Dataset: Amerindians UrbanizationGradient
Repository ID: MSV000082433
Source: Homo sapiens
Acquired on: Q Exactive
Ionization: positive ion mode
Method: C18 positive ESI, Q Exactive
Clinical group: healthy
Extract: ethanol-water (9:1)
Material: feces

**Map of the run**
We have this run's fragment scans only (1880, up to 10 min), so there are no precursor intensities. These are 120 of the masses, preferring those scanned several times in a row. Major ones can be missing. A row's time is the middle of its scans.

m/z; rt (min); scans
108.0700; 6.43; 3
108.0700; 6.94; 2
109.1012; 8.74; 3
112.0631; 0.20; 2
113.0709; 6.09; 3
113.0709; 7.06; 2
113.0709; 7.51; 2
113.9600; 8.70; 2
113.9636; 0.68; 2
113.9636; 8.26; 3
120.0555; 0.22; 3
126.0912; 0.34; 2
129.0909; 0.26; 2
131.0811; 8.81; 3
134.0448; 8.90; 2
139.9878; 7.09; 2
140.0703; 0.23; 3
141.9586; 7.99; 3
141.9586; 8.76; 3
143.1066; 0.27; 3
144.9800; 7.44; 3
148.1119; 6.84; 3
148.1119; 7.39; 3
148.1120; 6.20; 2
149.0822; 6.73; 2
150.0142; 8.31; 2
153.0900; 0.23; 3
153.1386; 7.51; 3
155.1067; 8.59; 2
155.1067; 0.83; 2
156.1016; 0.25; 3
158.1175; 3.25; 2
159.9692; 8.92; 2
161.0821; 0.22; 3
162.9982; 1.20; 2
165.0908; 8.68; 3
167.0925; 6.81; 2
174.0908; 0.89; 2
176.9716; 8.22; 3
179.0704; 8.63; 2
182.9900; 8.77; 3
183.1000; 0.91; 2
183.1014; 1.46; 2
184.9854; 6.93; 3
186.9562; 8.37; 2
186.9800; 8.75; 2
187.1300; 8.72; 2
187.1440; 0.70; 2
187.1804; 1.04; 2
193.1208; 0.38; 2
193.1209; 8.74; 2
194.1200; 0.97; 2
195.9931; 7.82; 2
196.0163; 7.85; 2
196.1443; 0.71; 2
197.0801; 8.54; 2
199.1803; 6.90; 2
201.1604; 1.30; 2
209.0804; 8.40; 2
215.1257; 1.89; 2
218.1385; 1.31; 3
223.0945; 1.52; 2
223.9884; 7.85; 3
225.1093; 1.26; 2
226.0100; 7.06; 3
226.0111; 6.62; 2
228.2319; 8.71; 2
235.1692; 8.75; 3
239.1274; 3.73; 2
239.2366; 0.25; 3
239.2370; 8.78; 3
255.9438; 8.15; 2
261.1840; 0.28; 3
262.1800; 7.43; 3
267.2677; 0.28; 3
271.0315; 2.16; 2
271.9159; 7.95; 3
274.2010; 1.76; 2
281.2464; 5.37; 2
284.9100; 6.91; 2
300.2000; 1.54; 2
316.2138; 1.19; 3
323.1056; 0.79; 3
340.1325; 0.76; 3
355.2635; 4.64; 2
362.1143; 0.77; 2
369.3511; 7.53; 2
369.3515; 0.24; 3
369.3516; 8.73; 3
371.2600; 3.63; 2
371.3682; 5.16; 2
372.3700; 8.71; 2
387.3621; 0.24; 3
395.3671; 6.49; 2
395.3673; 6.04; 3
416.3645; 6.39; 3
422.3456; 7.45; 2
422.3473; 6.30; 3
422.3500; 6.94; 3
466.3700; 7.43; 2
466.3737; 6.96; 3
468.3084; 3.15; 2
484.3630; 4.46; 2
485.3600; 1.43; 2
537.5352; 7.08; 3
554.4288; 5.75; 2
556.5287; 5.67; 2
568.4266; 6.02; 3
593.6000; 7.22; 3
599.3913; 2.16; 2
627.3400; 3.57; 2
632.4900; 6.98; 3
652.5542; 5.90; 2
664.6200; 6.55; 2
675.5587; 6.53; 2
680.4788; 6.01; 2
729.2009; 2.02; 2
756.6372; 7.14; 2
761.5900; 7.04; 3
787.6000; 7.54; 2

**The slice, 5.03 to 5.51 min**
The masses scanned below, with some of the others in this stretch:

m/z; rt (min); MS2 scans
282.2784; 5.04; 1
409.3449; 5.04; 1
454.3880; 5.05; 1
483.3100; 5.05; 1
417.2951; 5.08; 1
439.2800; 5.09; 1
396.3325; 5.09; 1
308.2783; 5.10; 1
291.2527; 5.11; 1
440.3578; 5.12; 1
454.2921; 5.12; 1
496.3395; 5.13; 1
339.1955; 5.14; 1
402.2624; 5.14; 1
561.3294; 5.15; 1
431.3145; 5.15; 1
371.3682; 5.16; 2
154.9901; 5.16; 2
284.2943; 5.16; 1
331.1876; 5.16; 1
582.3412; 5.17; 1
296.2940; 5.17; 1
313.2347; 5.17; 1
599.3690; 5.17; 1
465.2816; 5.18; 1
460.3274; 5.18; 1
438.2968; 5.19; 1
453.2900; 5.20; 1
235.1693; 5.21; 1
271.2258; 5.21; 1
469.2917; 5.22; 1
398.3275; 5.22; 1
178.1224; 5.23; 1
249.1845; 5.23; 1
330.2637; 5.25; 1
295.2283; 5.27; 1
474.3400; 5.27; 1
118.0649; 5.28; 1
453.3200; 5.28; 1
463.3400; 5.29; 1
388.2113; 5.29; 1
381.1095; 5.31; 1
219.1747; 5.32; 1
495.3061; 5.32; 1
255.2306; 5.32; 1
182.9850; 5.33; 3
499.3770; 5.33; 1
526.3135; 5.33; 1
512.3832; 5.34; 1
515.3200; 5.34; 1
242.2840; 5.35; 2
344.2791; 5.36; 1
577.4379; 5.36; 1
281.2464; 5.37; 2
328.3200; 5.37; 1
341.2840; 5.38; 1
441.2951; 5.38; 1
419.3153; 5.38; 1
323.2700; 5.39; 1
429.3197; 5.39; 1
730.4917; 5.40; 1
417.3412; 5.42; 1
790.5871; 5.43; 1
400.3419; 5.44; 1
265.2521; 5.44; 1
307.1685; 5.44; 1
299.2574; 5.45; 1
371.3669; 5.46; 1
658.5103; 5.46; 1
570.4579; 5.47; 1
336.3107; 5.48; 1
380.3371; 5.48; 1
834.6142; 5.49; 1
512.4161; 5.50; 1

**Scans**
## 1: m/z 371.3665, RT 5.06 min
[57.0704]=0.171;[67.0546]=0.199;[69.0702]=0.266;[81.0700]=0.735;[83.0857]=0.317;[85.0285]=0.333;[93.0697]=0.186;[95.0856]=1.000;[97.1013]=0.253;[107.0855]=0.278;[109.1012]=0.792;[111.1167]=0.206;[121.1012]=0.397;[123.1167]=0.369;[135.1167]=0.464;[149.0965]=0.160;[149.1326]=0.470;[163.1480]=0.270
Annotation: Small ions: 163.1480 C12H19+, 149.1326 C11H17+, 149.0965 C10H13O+, 135.1167 C10H15+, 123.1167 C9H15+, 121.1012 C9H13+, 111.1167 C8H15+, 109.1012 C8H13+, 107.0855 C8H11+, 97.1013 C7H13+, 95.0856 C7H11+, 93.0697 C7H9+, 85.0285 C4H5O2+, 83.0857 C6H11+, 81.0700 C6H9+, 69.0702 C5H9+, 67.0546 C5H7+, 57.0704 C4H9+.

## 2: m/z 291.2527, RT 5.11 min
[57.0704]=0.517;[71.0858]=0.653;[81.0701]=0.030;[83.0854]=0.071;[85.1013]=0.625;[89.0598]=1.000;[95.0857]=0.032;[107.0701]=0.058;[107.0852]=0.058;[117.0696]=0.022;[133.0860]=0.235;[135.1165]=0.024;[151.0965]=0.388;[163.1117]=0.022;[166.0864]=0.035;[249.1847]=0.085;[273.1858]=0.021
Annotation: Likely 2-[2-(2-decoxyethoxy)ethoxy]ethanol, CCCCCCCCCCOCCOCCOCCO or a close isomer (C16H34O4, [M+H]+). Likely class: Organooxygen compounds.
Peak assignments: m/z 151.0965 C6H15O4+; m/z 107.0852 C8H11+; m/z 107.0701 C4H11O3+; m/z 85.1013 C6H13+; m/z 83.0854 C6H11+; m/z 71.0858 C5H11+; m/z 57.0704 C4H9+

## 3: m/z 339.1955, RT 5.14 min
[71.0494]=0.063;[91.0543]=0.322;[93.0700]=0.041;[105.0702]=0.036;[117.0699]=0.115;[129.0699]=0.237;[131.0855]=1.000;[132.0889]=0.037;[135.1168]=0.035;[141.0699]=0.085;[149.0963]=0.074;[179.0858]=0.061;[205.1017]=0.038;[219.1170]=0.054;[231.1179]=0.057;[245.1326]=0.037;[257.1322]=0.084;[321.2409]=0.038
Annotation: Likely formula C22H26O3 ([M+H]+, ion C22H27O3+).
Peak assignments: m/z 257.1322 C20H17+; m/z 219.1170 C17H15+; m/z 179.0858 C14H11+; m/z 149.0963 C10H13O+; m/z 141.0699 C11H9+; m/z 131.0855 C10H11+; m/z 129.0699 C10H9+; m/z 117.0699 C9H9+; m/z 93.0700 C7H9+; m/z 91.0543 C7H7+; m/z 71.0494 C4H7O+

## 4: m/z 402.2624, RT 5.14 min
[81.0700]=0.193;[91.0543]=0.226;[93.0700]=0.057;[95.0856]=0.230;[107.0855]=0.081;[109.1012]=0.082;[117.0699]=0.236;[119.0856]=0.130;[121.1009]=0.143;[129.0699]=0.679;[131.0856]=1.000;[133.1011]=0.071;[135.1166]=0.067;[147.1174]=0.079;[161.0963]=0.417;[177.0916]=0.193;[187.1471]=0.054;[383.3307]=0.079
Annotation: Ion formula probably C24H36NO4+. A better scan would help confirm this.
Peak assignments: m/z 177.0916 C11H13O2+; m/z 161.0963 C11H13O+; m/z 147.1174 C11H15+; m/z 135.1166 C10H15+; m/z 133.1011 C10H13+; m/z 131.0856 C10H11+; m/z 129.0699 C10H9+; m/z 121.1009 C9H13+; m/z 119.0856 C9H11+; m/z 117.0699 C9H9+; m/z 109.1012 C8H13+; m/z 107.0855 C8H11+; m/z 95.0856 C7H11+; m/z 93.0700 C7H9+; m/z 91.0543 C7H7+; m/z 81.0700 C6H9+

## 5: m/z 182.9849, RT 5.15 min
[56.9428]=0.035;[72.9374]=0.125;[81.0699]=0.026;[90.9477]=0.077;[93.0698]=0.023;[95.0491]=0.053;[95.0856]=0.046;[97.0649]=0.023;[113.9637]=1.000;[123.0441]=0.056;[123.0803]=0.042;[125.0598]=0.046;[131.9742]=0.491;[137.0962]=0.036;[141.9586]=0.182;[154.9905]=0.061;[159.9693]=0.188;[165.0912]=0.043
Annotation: Likely iron adduct ion: FeC5H7N2O2+.

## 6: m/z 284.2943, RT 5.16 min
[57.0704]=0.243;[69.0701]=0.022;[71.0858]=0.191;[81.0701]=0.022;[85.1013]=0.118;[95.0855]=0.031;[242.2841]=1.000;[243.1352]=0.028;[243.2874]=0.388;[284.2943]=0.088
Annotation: Ion formula probably C18H38NO+. May be an in-source fragment.
Peak assignments: m/z 284.2943 C18H38NO+ (precursor); m/z 242.2841 C16H36N+; m/z 85.1013 C6H13+; m/z 71.0858 C5H11+; m/z 57.0704 C4H9+

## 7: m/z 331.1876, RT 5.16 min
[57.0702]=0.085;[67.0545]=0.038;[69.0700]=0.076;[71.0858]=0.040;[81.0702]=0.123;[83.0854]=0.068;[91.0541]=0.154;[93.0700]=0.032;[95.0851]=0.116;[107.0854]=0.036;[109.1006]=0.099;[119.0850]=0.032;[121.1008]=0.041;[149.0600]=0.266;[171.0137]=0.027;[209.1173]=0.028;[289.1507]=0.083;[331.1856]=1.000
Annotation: Small ions: 121.1008 C9H13+, 119.0850 C9H11+, 109.1006 C8H13+, 107.0854 C8H11+, 95.0851 C7H11+, 93.0700 C7H9+, 91.0541 C7H7+, 83.0854 C6H11+, 81.0702 C6H9+, 71.0858 C5H11+, 69.0700 C5H9+, 67.0545 C5H7+, 57.0702 C4H9+.

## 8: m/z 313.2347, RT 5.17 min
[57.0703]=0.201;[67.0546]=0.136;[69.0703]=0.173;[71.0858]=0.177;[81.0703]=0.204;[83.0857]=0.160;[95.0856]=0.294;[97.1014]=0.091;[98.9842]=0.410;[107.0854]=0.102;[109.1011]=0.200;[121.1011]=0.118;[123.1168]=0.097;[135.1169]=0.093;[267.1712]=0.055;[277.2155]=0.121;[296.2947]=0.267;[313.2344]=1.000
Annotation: Comes out with scan 2, and together they fit one molecule, C16H34O4, as [M+H]+ there and [M+Na]+ here. So this ion is probably C16H34NaO4+.
Peak assignments: m/z 313.2344 C16H34NaO4+ (precursor); m/z 135.1169 C10H15+; m/z 123.1168 C9H15+; m/z 121.1011 C9H13+; m/z 109.1011 C8H13+; m/z 107.0854 C8H11+; m/z 97.1014 C7H13+; m/z 95.0856 C7H11+; m/z 83.0857 C6H11+; m/z 81.0703 C6H9+; m/z 71.0858 C5H11+; m/z 69.0703 C5H9+; m/z 67.0546 C5H7+; m/z 57.0703 C4H9+

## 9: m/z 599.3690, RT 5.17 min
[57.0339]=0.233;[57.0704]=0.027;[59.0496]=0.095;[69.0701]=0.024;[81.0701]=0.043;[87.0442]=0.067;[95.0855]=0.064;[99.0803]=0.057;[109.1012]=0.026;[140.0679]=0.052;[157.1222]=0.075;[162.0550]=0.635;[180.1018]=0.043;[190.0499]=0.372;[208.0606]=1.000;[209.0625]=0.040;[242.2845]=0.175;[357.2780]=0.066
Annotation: Ion formula probably C34H51N2O7+.
Peak assignments: m/z 357.2780 C24H37O2+; m/z 242.2845 C16H36N+; m/z 208.0606 C10H10NO4+; m/z 190.0499 C10H8NO3+; m/z 180.1018 C10H14NO2+; m/z 162.0550 C9H8NO2+; m/z 157.1222 C9H17O2+; m/z 99.0803 C6H11O+; m/z 95.0855 C7H11+; m/z 87.0442 C4H7O2+; m/z 81.0701 C6H9+; m/z 59.0496 C3H7O+; m/z 57.0339 C3H5O+

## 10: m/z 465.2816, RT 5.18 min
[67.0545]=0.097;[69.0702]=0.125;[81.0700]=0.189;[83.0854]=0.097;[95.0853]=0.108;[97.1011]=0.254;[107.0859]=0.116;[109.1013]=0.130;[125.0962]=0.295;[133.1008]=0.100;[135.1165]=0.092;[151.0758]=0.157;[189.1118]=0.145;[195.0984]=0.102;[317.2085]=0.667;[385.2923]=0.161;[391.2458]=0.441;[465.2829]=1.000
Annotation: Ion formula probably C24H42NaO7+. This ion alone may not settle the call.
Peak assignments: m/z 465.2829 C24H42NaO7+ (precursor); m/z 391.2458 C21H36NaO5+; m/z 317.2085 C18H30NaO3+; m/z 195.0984 C9H16NaO3+; m/z 189.1118 C9H17O4+; m/z 151.0758 C9H11O2+; m/z 135.1165 C10H15+; m/z 133.1008 C10H13+; m/z 125.0962 C8H13O+; m/z 109.1013 C8H13+; m/z 107.0859 C8H11+; m/z 97.1011 C7H13+; m/z 95.0853 C7H11+; m/z 83.0854 C6H11+; m/z 81.0700 C6H9+; m/z 69.0702 C5H9+; m/z 67.0545 C5H7+

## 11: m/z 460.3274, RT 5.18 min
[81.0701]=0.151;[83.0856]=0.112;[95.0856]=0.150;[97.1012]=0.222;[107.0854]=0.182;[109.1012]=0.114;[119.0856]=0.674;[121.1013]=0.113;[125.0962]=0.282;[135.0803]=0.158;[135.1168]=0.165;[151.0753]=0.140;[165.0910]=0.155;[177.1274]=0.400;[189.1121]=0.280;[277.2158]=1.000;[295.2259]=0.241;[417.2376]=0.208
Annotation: Small ions: 135.1168 C10H15+, 125.0962 C8H13O+, 121.1013 C9H13+, 119.0856 C9H11+, 109.1012 C8H13+, 107.0854 C8H11+, 97.1012 C7H13+, 95.0856 C7H11+, 83.0856 C6H11+, 81.0701 C6H9+. Formula candidates: C24H46NO7+ 0.41.

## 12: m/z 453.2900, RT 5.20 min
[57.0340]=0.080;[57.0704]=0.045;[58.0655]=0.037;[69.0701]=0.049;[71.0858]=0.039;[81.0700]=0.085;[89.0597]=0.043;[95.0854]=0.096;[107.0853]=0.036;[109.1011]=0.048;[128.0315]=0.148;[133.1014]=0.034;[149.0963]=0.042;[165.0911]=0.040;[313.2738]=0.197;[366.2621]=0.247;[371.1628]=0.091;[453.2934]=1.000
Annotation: Small ions: 149.0963 C10H13O+, 133.1014 C10H13+, 109.1011 C8H13+, 107.0853 C8H11+, 95.0854 C7H11+, 89.0597 C4H9O2+, 81.0700 C6H9+, 71.0858 C5H11+, 69.0701 C5H9+, 58.0655 C3H8N+, 57.0704 C4H9+, 57.0340 C3H5O+.

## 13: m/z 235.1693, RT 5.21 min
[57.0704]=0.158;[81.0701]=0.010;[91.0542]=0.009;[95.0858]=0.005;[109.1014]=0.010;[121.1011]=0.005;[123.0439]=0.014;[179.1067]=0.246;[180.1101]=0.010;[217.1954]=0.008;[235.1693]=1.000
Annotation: [M+H]+ of C15H22O2; a weak lead is 3,5-Ditert-butyl-4-hydroxybenzaldehyde, CC(C)(C)c1cc(C=O)cc(C(C)(C)C)c1O or something close to it.
Peak assignments: m/z 235.1693 C15H23O2+ (precursor); m/z 179.1067 C11H15O2+; m/z 123.0439 C7H7O2+; m/z 57.0704 C4H9+
Chance of each structure for C15H22O2 [M+H]+: 0.44 3,5-Ditert-butyl-4-hydroxybenzaldehyde, CC(C)(C)c1cc(C=O)cc(C(C)(C)C)c1O; 0.06 3,5-Di-tert-butylsalicylaldehyde, CC(C)(C)c1cc(C=O)c(O)c(C(C)(C)C)c1; 0.50 other

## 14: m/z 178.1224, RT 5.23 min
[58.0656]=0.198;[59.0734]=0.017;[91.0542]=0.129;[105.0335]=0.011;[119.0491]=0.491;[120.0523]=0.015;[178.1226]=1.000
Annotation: Ion formula C11H16NO+; adduct and structure open. Likely class: Benzene and substituted derivatives.
Peak assignments: m/z 178.1226 C11H16NO+ (precursor); m/z 119.0491 C8H7O+; m/z 91.0542 C7H7+; m/z 58.0656 C3H8N+
Chance of each structure for C11H16NO [M]+: 0.31 (3-formylphenyl)methyl-trimethylazanium, C[N+](C)(C)Cc1cccc(C=O)c1; 0.27 (2-formylphenyl)methyl-trimethylazanium, C[N+](C)(C)Cc1ccccc1C=O; 0.16 trimethyl(phenacyl)azanium, C[N+](C)(C)CC(=O)c1ccccc1; 0.04 (4-formylphenyl)methyl-trimethylazanium, C[N+](C)(C)Cc1ccc(C=O)cc1; 0.22 other

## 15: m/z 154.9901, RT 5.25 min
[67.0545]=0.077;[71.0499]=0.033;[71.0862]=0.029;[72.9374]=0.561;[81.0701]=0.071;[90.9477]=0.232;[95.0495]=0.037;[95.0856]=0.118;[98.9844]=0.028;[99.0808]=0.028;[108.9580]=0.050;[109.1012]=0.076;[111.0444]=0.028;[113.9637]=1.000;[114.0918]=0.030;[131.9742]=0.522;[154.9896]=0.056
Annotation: Reads as inorganic or metal-containing ion.

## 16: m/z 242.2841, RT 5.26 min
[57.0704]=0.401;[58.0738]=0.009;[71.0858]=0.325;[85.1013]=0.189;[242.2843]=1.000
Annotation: Ion formula C16H36N+; adduct and structure open. Likely class: Organonitrogen compounds.
Peak assignments: m/z 242.2843 C16H36N+ (precursor); m/z 85.1013 C6H13+; m/z 71.0858 C5H11+; m/z 57.0704 C4H9+

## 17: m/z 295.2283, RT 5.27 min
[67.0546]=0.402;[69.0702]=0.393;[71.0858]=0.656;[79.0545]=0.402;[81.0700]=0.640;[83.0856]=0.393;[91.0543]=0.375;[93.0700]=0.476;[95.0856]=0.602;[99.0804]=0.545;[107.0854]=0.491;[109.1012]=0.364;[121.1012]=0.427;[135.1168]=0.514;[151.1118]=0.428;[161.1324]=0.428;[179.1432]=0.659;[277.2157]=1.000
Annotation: Likely formula C18H30O3 ([M+H]+, ion C18H31O3+). Likely class: Fatty Acyls.
Peak assignments: m/z 277.2157 C18H29O2+; m/z 179.1432 C12H19O+; m/z 161.1324 C12H17+; m/z 151.1118 C10H15O+; m/z 135.1168 C10H15+; m/z 121.1012 C9H13+; m/z 109.1012 C8H13+; m/z 107.0854 C8H11+; m/z 99.0804 C6H11O+; m/z 95.0856 C7H11+; m/z 93.0700 C7H9+; m/z 91.0543 C7H7+; m/z 83.0856 C6H11+; m/z 81.0700 C6H9+; m/z 79.0545 C6H7+; m/z 71.0858 C5H11+; m/z 69.0702 C5H9+; m/z 67.0546 C5H7+

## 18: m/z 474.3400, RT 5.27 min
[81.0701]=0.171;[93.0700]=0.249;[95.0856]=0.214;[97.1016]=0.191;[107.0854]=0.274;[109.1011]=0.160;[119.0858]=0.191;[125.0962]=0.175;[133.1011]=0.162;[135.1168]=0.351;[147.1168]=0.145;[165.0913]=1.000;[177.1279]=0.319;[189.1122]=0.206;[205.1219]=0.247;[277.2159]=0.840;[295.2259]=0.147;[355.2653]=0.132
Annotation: Small ions: 147.1168 C11H15+, 135.1168 C10H15+, 133.1011 C10H13+, 125.0962 C8H13O+, 119.0858 C9H11+, 109.1011 C8H13+, 107.0854 C8H11+, 97.1016 C7H13+, 95.0856 C7H11+, 93.0700 C7H9+, 81.0701 C6H9+.

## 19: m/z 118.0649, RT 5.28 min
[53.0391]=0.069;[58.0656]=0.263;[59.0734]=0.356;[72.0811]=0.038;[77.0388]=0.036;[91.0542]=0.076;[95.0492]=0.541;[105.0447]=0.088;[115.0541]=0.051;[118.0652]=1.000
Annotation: Ion formula C8H8N+; adduct and structure open.

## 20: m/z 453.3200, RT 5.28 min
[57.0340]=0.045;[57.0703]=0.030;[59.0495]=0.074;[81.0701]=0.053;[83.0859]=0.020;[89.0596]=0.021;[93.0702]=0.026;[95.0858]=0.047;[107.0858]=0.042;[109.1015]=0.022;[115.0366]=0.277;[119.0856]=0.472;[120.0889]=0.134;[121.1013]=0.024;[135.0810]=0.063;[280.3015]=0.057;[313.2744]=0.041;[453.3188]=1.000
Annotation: Small ions: 135.0810 C9H11O+, 119.0856 C9H11+, 107.0858 C8H11+, 95.0858 C7H11+, 93.0702 C7H9+, 81.0701 C6H9+, 59.0495 C3H7O+, 57.0703 C4H9+, 57.0340 C3H5O+.

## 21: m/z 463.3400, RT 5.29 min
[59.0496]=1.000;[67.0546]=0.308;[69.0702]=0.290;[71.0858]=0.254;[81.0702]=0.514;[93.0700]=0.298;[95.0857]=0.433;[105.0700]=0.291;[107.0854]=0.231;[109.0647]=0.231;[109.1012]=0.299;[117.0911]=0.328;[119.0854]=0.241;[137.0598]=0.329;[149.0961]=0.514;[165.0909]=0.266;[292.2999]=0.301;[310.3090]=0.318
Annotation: Ion formula probably C28H47O5+. A better scan would help confirm this.
Peak assignments: m/z 165.0909 C10H13O2+; m/z 149.0961 C10H13O+; m/z 137.0598 C8H9O2+; m/z 119.0854 C9H11+; m/z 117.0911 C6H13O2+; m/z 109.1012 C8H13+; m/z 109.0647 C7H9O+; m/z 107.0854 C8H11+; m/z 105.0700 C8H9+; m/z 95.0857 C7H11+; m/z 93.0700 C7H9+; m/z 81.0702 C6H9+; m/z 71.0858 C5H11+; m/z 69.0702 C5H9+; m/z 67.0546 C5H7+; m/z 59.0496 C3H7O+

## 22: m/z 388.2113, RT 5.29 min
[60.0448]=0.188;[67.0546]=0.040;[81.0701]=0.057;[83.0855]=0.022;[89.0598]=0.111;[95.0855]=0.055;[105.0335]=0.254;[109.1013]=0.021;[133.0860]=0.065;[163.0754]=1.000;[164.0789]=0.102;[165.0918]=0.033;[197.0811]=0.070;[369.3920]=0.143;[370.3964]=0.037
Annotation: Ion formula probably C22H30NO5+.
Peak assignments: m/z 197.0811 C10H13O4+; m/z 163.0754 C10H11O2+; m/z 105.0335 C7H5O+; m/z 95.0855 C7H11+; m/z 81.0701 C6H9+

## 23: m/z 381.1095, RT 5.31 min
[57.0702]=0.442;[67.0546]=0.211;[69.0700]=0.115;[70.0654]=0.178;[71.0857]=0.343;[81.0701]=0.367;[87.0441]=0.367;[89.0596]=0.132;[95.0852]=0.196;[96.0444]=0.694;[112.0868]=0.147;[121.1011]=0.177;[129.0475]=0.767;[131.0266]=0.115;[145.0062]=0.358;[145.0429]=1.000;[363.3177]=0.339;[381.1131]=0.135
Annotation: Small ions: 121.1011 C9H13+, 112.0868 C5H10N3+, 95.0852 C7H11+, 89.0596 C4H9O2+, 87.0441 C4H7O2+, 81.0701 C6H9+, 71.0857 C5H11+, 70.0654 C4H8N+, 69.0700 C5H9+, 67.0546 C5H7+, 57.0702 C4H9+.

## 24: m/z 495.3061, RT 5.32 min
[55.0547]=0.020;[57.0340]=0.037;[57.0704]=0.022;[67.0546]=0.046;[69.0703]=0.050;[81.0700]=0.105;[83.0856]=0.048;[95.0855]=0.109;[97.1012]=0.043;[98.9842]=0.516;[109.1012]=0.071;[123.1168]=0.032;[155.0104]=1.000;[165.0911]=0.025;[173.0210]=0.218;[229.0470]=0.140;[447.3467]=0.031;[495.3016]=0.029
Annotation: Likely formula C24H47O8P ([M+H]+, ion C24H48O8P+). Likely class: Glycerophospholipids.
Peak assignments: m/z 229.0470 C6H14O7P+; m/z 173.0210 C3H10O6P+; m/z 155.0104 C3H8O5P+; m/z 109.1012 C8H13+; m/z 98.9842 H4O4P+; m/z 97.1012 C7H13+; m/z 95.0855 C7H11+; m/z 83.0856 C6H11+; m/z 81.0700 C6H9+; m/z 69.0703 C5H9+; m/z 67.0546 C5H7+

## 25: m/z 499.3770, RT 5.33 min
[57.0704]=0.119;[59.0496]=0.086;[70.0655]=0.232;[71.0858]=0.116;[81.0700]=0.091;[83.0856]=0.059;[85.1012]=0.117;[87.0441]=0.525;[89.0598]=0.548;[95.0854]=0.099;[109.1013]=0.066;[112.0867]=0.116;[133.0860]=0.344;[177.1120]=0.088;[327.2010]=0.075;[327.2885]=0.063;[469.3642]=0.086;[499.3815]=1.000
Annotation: Small ions: 133.0860 C6H13O3+, 112.0867 C5H10N3+, 109.1013 C8H13+, 95.0854 C7H11+, 89.0598 C4H9O2+, 87.0441 C4H7O2+, 85.1012 C6H13+, 83.0856 C6H11+, 81.0700 C6H9+, 71.0858 C5H11+, 70.0655 C4H8N+, 59.0496 C3H7O+, 57.0704 C4H9+.

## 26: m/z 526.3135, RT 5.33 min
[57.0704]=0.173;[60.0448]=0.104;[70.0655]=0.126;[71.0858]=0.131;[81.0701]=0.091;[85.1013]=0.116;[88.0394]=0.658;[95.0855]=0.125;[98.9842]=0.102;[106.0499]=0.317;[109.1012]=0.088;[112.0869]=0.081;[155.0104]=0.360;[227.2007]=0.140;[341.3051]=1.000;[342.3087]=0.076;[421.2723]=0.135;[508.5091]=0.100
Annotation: A weak lead: LPS 18:0, C24H48NO9P, [M+H]+.
Peak assignments: m/z 421.2723 C21H42O6P+; m/z 341.3051 C21H41O3+; m/z 227.2007 C14H27O2+; m/z 155.0104 C3H8O5P+; m/z 109.1012 C8H13+; m/z 106.0499 C3H8NO3+; m/z 98.9842 H4O4P+; m/z 95.0855 C7H11+; m/z 88.0394 C3H6NO2+; m/z 85.1013 C6H13+; m/z 81.0701 C6H9+; m/z 71.0858 C5H11+; m/z 70.0655 C4H8N+; m/z 60.0448 C2H6NO+; m/z 57.0704 C4H9+

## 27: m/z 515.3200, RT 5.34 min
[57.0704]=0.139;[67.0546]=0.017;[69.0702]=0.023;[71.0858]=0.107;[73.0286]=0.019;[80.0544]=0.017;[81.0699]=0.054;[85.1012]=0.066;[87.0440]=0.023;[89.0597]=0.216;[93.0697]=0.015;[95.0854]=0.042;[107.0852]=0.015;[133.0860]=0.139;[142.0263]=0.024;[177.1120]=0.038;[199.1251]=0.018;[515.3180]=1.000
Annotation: Formula candidates: C27H47O9+ 0.65. Top candidate: [M+H]+ of C27H46O9. Under C27H47O9+: fragments: 177.1120 C8H17O4+, 133.0860 C6H13O3+, 107.0852 C8H11+, 95.0854 C7H11+, 93.0697 C7H9+, 89.0597 C4H9O2+, 87.0440 C4H7O2+, 85.1012 C6H13+, 81.0699 C6H9+, 73.0286 C3H5O2+, 71.0858 C5H11+, 69.0702 C5H9+, 67.0546 C5H7+, 57.0704 C4H9+.

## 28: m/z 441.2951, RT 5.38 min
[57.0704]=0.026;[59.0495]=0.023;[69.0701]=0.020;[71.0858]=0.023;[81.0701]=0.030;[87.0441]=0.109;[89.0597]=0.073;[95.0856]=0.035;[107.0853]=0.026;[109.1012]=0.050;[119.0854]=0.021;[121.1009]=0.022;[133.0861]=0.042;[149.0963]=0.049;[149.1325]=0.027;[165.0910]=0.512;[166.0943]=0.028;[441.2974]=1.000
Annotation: Likely formula C26H42O4 ([M+Na]+, ion C26H42NaO4+). This ion alone may not settle the call.
Peak assignments: m/z 441.2974 C26H42NaO4+ (precursor); m/z 165.0910 C10H13O2+; m/z 149.1325 C11H17+; m/z 149.0963 C10H13O+; m/z 121.1009 C9H13+; m/z 119.0854 C9H11+; m/z 109.1012 C8H13+; m/z 107.0853 C8H11+; m/z 95.0856 C7H11+; m/z 87.0441 C4H7O2+; m/z 81.0701 C6H9+; m/z 71.0858 C5H11+; m/z 59.0495 C3H7O+; m/z 57.0704 C4H9+

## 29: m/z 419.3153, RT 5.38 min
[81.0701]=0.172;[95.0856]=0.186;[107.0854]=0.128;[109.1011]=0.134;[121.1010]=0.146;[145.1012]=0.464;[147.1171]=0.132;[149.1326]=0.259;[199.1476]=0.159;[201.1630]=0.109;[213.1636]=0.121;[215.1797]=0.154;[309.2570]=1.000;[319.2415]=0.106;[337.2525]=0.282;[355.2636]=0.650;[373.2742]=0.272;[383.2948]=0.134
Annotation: Ion formula C26H43O4+; adduct and structure open.
Peak assignments: m/z 383.2948 C26H39O2+; m/z 373.2742 C24H37O3+; m/z 355.2636 C24H35O2+; m/z 337.2525 C24H33O+; m/z 319.2415 C24H31+; m/z 309.2570 C23H33+; m/z 215.1797 C16H23+; m/z 213.1636 C16H21+; m/z 201.1630 C15H21+; m/z 199.1476 C15H19+; m/z 149.1326 C11H17+; m/z 147.1171 C11H15+; m/z 145.1012 C11H13+; m/z 121.1010 C9H13+; m/z 109.1011 C8H13+; m/z 107.0854 C8H11+; m/z 95.0856 C7H11+; m/z 81.0701 C6H9+

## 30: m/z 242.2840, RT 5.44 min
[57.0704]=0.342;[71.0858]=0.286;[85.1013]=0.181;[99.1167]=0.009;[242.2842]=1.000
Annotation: Ion formula C16H36N+; adduct and structure open. Likely class: Organonitrogen compounds.
Peak assignments: m/z 242.2842 C16H36N+ (precursor); m/z 85.1013 C6H13+; m/z 71.0858 C5H11+; m/z 57.0704 C4H9+

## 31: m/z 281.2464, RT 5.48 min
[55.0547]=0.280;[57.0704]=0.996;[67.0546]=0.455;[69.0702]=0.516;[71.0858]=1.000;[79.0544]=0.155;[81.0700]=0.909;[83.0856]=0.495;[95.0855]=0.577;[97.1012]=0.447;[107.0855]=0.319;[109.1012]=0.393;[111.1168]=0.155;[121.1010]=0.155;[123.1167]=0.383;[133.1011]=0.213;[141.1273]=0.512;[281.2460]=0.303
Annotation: Ion formula C18H33O2+; adduct and structure open. Likely class: Fatty Acyls.
Peak assignments: m/z 281.2460 C18H33O2+ (precursor); m/z 141.1273 C9H17O+; m/z 133.1011 C10H13+; m/z 123.1167 C9H15+; m/z 121.1010 C9H13+; m/z 111.1168 C8H15+; m/z 109.1012 C8H13+; m/z 107.0855 C8H11+; m/z 97.1012 C7H13+; m/z 95.0855 C7H11+; m/z 83.0856 C6H11+; m/z 81.0700 C6H9+; m/z 79.0544 C6H7+; m/z 71.0858 C5H11+; m/z 69.0702 C5H9+; m/z 67.0546 C5H7+; m/z 57.0704 C4H9+; m/z 55.0547 C4H7+

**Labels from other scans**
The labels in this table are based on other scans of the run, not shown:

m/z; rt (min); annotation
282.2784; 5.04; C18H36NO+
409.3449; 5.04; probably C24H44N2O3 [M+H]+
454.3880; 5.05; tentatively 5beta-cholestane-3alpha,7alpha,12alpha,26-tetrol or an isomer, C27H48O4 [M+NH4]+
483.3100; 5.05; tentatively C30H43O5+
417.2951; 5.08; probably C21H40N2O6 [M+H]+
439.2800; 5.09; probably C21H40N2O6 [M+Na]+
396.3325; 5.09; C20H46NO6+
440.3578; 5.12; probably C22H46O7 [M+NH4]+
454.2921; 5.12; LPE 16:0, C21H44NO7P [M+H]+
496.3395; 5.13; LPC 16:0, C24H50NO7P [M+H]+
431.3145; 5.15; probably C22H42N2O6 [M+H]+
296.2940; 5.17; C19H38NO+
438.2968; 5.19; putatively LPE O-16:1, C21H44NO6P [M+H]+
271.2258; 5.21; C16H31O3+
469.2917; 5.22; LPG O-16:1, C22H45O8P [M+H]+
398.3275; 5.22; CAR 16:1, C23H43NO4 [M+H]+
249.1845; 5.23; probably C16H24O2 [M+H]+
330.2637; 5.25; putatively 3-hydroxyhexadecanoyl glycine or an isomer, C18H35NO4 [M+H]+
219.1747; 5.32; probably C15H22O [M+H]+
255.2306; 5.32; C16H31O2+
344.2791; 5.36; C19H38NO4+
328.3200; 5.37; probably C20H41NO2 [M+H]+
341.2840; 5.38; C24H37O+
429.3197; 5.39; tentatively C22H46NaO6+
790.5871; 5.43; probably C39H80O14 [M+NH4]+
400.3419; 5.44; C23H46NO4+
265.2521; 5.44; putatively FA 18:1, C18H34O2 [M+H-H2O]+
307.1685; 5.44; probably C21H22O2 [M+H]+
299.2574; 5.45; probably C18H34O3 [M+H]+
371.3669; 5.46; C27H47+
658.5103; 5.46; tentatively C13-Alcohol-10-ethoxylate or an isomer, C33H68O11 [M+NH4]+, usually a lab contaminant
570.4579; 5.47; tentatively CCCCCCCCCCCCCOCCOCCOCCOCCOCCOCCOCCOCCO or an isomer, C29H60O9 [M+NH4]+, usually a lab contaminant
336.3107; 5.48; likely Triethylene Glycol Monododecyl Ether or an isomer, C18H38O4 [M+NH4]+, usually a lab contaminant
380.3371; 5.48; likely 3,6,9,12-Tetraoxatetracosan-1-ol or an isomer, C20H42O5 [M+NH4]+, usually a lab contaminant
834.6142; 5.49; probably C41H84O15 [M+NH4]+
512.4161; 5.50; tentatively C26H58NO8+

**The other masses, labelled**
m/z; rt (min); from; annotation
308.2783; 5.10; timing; probably [M+NH4]+ of the molecule that gives 291.2527 (likely 2-[2-(2-decoxyethoxy)ethoxy]ethanol or an isomer), usually a lab contaminant
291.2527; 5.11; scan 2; likely 2-[2-(2-decoxyethoxy)ethoxy]ethanol or an isomer, C16H34O4 [M+H]+, usually a lab contaminant
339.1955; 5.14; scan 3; probably C22H26O3 [M+H]+
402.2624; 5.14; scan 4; tentatively C24H36NO4+
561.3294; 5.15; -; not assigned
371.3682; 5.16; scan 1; not assigned
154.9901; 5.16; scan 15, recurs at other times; probably an inorganic or metal-containing ion (perhaps background, or a peak's tail)
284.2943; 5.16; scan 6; tentatively C18H38NO+
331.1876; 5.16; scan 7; not assigned
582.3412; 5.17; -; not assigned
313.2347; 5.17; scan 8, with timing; probably [M+Na]+ of the molecule that gives 291.2527 (likely 2-[2-(2-decoxyethoxy)ethoxy]ethanol or an isomer), usually a lab contaminant
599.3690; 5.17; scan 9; tentatively C34H51N2O7+
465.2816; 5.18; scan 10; tentatively C24H42NaO7+
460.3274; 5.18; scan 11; not assigned
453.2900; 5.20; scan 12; not assigned
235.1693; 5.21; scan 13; tentatively 3,5-Ditert-butyl-4-hydroxybenzaldehyde or an isomer, C15H22O2 [M+H]+, usually a lab contaminant
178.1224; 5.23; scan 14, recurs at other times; C11H16NO+ (perhaps background, or a peak's tail)
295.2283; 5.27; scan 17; probably C18H30O3 [M+H]+
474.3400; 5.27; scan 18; not assigned
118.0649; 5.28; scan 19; probably C8H8N+
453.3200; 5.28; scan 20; not assigned
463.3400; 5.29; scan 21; tentatively C28H47O5+
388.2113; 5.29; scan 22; tentatively C22H30NO5+
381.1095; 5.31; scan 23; not assigned
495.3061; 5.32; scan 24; probably C24H47O8P [M+H]+
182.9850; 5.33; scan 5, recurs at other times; probably an iron adduct ion (perhaps background, or a peak's tail)
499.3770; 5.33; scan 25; not assigned
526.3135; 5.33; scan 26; tentatively LPS 18:0, C24H48NO9P [M+H]+
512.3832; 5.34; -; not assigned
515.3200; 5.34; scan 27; not assigned
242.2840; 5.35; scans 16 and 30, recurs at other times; C16H36N+ (perhaps background, or a peak's tail)
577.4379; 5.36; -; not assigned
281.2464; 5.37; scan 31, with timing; probably [M+H-H2O]+ of the molecule that gives 299.2574 (C18H34O3)
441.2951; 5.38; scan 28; probably C26H42O4 [M+Na]+
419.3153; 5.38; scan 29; C26H43O4+
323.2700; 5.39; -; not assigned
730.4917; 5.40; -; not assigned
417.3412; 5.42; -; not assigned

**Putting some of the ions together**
- At 5.11 min, 3 masses probably come from one molecule, likely 2-[2-(2-decoxyethoxy)ethoxy]ethanol or an isomer (C16H34O4), usually a lab contaminant: 291.2527 [M+H]+, 313.2347 [M+Na]+ and 308.2783 [M+NH4]+.
- At 5.45 min, 2 masses probably come from one molecule, C18H34O3: 299.2574 [M+H]+ and 281.2464 [M+H-H2O]+.